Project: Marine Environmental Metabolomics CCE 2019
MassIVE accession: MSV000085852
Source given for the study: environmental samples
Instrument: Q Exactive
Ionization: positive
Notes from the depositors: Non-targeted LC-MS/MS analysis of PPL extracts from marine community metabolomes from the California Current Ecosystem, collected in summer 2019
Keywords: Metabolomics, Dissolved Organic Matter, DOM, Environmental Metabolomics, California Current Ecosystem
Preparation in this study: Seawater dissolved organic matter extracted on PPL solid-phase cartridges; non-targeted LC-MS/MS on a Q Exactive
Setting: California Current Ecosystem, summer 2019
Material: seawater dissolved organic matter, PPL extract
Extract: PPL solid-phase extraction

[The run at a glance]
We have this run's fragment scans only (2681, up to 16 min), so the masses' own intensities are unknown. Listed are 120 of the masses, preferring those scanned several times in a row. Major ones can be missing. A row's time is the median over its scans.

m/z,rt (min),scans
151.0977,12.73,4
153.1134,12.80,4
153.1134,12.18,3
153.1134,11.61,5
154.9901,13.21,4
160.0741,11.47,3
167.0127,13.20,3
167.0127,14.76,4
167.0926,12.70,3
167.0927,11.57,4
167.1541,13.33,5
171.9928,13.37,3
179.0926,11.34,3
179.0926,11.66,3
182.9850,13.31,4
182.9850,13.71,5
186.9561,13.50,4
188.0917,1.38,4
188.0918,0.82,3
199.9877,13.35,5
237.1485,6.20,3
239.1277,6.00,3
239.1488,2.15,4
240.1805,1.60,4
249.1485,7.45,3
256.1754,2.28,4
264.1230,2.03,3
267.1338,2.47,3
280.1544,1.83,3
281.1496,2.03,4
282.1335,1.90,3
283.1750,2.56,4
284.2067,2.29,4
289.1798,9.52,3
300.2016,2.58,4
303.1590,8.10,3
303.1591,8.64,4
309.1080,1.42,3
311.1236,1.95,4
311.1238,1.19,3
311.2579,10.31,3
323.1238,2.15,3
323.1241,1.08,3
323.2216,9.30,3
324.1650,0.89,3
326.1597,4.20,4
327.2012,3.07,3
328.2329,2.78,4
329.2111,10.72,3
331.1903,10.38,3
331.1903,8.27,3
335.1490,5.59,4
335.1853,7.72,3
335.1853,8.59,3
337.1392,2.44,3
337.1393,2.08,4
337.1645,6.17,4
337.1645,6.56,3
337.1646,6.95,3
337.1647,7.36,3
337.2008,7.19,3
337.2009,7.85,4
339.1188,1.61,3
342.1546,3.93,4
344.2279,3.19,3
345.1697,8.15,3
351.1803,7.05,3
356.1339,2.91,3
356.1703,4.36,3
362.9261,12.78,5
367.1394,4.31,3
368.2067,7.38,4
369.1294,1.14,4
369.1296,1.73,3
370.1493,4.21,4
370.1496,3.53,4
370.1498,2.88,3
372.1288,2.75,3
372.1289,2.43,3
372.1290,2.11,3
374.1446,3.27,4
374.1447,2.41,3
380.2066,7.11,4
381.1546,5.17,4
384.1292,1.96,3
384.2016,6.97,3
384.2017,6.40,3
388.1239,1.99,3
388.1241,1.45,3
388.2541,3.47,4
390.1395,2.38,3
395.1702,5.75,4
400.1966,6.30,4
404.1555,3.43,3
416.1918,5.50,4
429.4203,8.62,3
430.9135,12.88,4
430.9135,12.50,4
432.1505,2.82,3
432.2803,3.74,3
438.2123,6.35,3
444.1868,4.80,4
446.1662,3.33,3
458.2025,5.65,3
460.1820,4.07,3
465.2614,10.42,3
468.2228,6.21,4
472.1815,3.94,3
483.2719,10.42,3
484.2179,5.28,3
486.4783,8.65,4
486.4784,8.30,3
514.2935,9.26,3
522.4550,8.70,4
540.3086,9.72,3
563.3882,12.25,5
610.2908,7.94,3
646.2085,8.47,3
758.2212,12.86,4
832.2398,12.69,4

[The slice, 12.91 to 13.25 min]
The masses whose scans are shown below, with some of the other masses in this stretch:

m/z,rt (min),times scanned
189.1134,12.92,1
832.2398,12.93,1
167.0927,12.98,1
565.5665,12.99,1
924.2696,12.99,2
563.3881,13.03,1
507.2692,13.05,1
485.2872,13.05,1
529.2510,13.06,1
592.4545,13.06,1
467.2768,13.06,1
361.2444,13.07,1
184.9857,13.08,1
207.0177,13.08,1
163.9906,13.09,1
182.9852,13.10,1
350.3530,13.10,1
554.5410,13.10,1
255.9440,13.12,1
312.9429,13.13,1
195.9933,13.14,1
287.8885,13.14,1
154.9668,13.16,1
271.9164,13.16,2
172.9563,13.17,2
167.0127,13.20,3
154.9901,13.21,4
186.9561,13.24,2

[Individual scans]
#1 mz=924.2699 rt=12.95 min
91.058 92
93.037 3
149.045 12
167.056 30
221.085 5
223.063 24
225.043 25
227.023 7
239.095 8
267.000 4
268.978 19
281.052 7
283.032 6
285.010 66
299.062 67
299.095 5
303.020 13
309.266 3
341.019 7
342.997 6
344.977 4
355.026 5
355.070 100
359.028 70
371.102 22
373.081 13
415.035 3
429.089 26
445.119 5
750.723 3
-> Likely siloxane background ion.

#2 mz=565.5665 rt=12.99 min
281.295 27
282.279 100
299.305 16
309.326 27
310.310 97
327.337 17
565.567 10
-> Likely N-[2-(hexadecanoylamino)ethyl]octadecanamide, CCCCCCCCCCCCCCCCCC(=O)NCCNC(=O)CCCCCCCCCCCCCCC or a close isomer (C36H72N2O2, [M+H]+). Likely class: Fatty Acyls.
Peaks: 281.295 C18H37N2+; 282.279 C18H36NO+; 309.326 C20H41N2+; 310.310 C20H40NO+; 565.567 C36H73N2O2+ precursor

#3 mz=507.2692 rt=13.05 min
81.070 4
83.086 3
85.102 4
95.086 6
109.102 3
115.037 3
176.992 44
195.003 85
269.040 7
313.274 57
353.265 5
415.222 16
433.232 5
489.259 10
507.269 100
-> Lipid LPG 16:0 (C22H45O9P, [M+Na]+); chains and positions are not fixed.
Peaks: 81.070 C6H9+; 85.102 C6H13+; 95.086 C7H11+; 176.992 C3H7NaO5P+; 195.003 C3H9NaO6P+; 415.222 C19H37NaO6P+; 489.259 C22H43NaO8P+; 507.269 C22H45NaO9P+ precursor

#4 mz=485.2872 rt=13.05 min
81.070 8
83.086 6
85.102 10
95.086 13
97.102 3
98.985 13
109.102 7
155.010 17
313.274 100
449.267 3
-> Comes out with scan 3, and the two masses fit one molecule, C22H45O9P, as [M+Na]+ there and [M+H]+ here. [M+H]+ of C22H45O9P. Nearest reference: LPG 16:0; the fit is partial. Compound class: lysophosphatidylglycerol.
Peaks: 109.102 C8H13+; 155.010 C3H8O5P+; 313.274 C19H37O3+; 449.267 C22H42O7P+

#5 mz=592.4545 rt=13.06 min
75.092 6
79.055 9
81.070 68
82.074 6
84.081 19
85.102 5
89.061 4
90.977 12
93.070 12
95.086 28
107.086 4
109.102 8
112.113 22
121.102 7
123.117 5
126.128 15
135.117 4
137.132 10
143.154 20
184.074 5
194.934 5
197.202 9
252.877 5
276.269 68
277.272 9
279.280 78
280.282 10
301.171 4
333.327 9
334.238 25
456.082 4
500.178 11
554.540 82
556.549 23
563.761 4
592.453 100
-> Low-mass fragments fit 143.154 C8H19N2+, 126.128 C8H16N+, 123.117 C9H15+, 121.102 C9H13+, 112.113 C7H14N+, 109.102 C8H13+, 95.086 C7H11+, 93.070 C7H9+, 85.102 C6H13+, 84.081 C5H10N+, 81.070 C6H9+, 79.055 C6H7+, 75.092 C3H11N2+. No formula scored well. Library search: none.

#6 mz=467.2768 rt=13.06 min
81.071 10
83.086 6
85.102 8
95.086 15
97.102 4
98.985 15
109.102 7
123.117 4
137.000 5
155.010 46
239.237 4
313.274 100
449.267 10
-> Ion formula probably C22H44O8P+.
Peaks: 81.071 C6H9+; 83.086 C6H11+; 85.102 C6H13+; 95.086 C7H11+; 97.102 C7H13+; 98.985 H4O4P+; 109.102 C8H13+; 137.000 C3H6O4P+; 155.010 C3H8O5P+; 313.274 C19H37O3+; 449.267 C22H42O7P+

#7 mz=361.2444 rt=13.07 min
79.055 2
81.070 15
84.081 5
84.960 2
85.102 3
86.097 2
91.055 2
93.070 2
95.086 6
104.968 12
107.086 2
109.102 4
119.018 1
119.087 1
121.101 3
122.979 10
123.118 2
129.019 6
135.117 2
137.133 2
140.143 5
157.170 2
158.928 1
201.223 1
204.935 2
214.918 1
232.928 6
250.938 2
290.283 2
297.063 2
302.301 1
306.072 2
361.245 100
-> Low-mass fragments fit 140.143 C9H18N+, 137.133 C10H17+, 129.019 C5H5O4+, 123.118 C9H15+, 121.101 C9H13+, 109.102 C8H13+, 107.086 C8H11+, 95.086 C7H11+, 93.070 C7H9+, 91.055 C7H7+, 86.097 C5H12N+, 85.102 C6H13+, 84.081 C5H10N+, 81.070 C6H9+, 79.055 C6H7+. No formula scored well. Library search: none.

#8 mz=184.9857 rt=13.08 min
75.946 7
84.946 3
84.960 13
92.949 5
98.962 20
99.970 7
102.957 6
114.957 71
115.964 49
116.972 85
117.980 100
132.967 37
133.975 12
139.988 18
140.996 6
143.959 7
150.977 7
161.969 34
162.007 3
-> Likely inorganic or metal-containing ion.

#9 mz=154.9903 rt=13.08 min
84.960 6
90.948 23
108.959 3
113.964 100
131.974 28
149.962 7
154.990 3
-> Likely inorganic or metal-containing ion.

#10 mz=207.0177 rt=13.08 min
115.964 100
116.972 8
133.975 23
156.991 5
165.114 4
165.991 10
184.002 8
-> Likely inorganic or metal-containing ion. A better scan would help confirm this.

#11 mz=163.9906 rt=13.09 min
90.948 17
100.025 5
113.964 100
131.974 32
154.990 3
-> Likely inorganic or metal-containing ion.

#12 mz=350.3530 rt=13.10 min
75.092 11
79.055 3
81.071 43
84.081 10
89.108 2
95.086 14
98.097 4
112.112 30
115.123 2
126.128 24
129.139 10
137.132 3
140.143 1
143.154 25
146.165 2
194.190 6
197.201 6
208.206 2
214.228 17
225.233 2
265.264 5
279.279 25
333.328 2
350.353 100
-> [M+H]+ of C22H43N3; a weak lead is CC(C)=CCCC(C)=CCCC(C)=CCNCCCNCCCCN or something close to it. Likely class: Organonitrogen compounds.
Peaks: 75.092 C3H11N2+; 79.055 C6H7+; 81.071 C6H9+; 84.081 C5H10N+; 95.086 C7H11+; 98.097 C6H12N+; 112.112 C7H14N+; 126.128 C8H16N+; 129.139 C7H17N2+; 137.132 C10H17+; 143.154 C8H19N2+; 146.165 C7H20N3+; 194.190 C13H24N+; 197.201 C12H25N2+; 208.206 C14H26N+; 214.228 C12H28N3+; 225.233 C14H29N2+; 279.279 C18H35N2+; 333.328 C22H41N2+; 350.353 C22H44N3+ precursor

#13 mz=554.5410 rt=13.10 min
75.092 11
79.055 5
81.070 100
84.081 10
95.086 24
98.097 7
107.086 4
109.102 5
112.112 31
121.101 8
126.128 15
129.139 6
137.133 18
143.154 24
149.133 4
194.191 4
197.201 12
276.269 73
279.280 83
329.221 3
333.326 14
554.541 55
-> Ion formula probably C37H68N3+.
Peaks: 75.092 C3H11N2+; 79.055 C6H7+; 81.070 C6H9+; 84.081 C5H10N+; 95.086 C7H11+; 98.097 C6H12N+; 109.102 C8H13+; 112.112 C7H14N+; 121.101 C9H13+; 126.128 C8H16N+; 129.139 C7H17N2+; 137.133 C10H17+; 143.154 C8H19N2+; 149.133 C11H17+; 197.201 C12H25N2+; 276.269 C19H34N+; 279.280 C18H35N2+; 554.541 C37H68N3+ precursor

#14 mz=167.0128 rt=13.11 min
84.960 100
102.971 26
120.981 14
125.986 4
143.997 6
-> Likely inorganic or metal-containing ion.

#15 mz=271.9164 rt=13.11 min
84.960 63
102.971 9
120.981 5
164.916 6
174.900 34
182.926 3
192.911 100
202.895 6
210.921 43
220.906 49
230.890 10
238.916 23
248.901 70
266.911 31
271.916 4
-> Likely inorganic or metal-containing ion.

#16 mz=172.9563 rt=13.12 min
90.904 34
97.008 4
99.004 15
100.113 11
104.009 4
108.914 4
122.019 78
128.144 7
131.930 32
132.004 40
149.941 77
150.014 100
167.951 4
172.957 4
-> Likely iron adduct ion: FeC4H6N2Cl+. A better scan would help confirm this.

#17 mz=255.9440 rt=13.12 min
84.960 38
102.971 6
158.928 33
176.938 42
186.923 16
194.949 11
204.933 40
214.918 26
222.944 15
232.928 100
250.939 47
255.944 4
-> Likely inorganic or metal-containing ion.

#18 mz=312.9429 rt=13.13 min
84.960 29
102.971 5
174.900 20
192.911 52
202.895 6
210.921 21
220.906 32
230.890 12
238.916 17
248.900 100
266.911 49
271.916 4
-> Likely inorganic or metal-containing ion.

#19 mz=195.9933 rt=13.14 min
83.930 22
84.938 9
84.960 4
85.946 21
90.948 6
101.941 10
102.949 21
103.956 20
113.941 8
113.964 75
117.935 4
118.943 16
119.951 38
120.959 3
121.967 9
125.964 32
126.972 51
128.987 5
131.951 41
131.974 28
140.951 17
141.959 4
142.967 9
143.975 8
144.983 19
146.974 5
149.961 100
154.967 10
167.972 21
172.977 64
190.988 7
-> Likely inorganic or metal-containing ion.

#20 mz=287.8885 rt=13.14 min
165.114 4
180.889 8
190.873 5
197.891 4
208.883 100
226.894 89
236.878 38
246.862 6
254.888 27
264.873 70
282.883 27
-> Likely inorganic or metal-containing ion.

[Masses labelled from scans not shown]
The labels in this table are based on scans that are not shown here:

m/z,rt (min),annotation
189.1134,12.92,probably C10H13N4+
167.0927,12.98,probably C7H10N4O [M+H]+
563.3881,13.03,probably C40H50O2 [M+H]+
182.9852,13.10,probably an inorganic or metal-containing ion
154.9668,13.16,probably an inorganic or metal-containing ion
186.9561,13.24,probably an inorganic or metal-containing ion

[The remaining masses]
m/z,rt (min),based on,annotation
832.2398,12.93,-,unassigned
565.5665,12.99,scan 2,"likely N-[2-(hexadecanoylamino)ethyl]octadecanamide or an isomer, C36H72N2O2 [M+H]+, usually a lab contaminant"
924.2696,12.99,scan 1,probably a siloxane background ion
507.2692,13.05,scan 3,"LPG 16:0, C22H45O9P [M+Na]+"
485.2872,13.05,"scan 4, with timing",probably [M+H]+ of the molecule that gives 507.2692 (LPG 16:0)
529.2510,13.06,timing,probably [M+2Na-H]+ of the molecule that gives 507.2692 (LPG 16:0)
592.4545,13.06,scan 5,unassigned
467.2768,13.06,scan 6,tentatively C22H44O8P+
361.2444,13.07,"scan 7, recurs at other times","unassigned (perhaps background, or a peak's tail)"
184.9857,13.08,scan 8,probably an inorganic or metal-containing ion
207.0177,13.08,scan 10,probably an inorganic or metal-containing ion
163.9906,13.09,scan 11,probably an inorganic or metal-containing ion
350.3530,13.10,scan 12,"tentatively CC(C)=CCCC(C)=CCCC(C)=CCNCCCNCCCCN or an isomer, C22H43N3 [M+H]+"
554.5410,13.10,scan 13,tentatively C37H68N3+
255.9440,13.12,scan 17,probably an inorganic or metal-containing ion
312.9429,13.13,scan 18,probably an inorganic or metal-containing ion
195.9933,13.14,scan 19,probably an inorganic or metal-containing ion
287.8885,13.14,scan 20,probably an inorganic or metal-containing ion
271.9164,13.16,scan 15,probably an inorganic or metal-containing ion
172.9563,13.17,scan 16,probably an iron adduct ion
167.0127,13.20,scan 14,probably an inorganic or metal-containing ion
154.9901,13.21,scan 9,probably an inorganic or metal-containing ion

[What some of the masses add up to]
- At 13.05 min, 3 masses probably come from one molecule, LPG 16:0 (C22H45O9P): 507.2692 [M+Na]+, 485.2872 [M+H]+ and 529.2510 [M+2Na-H]+.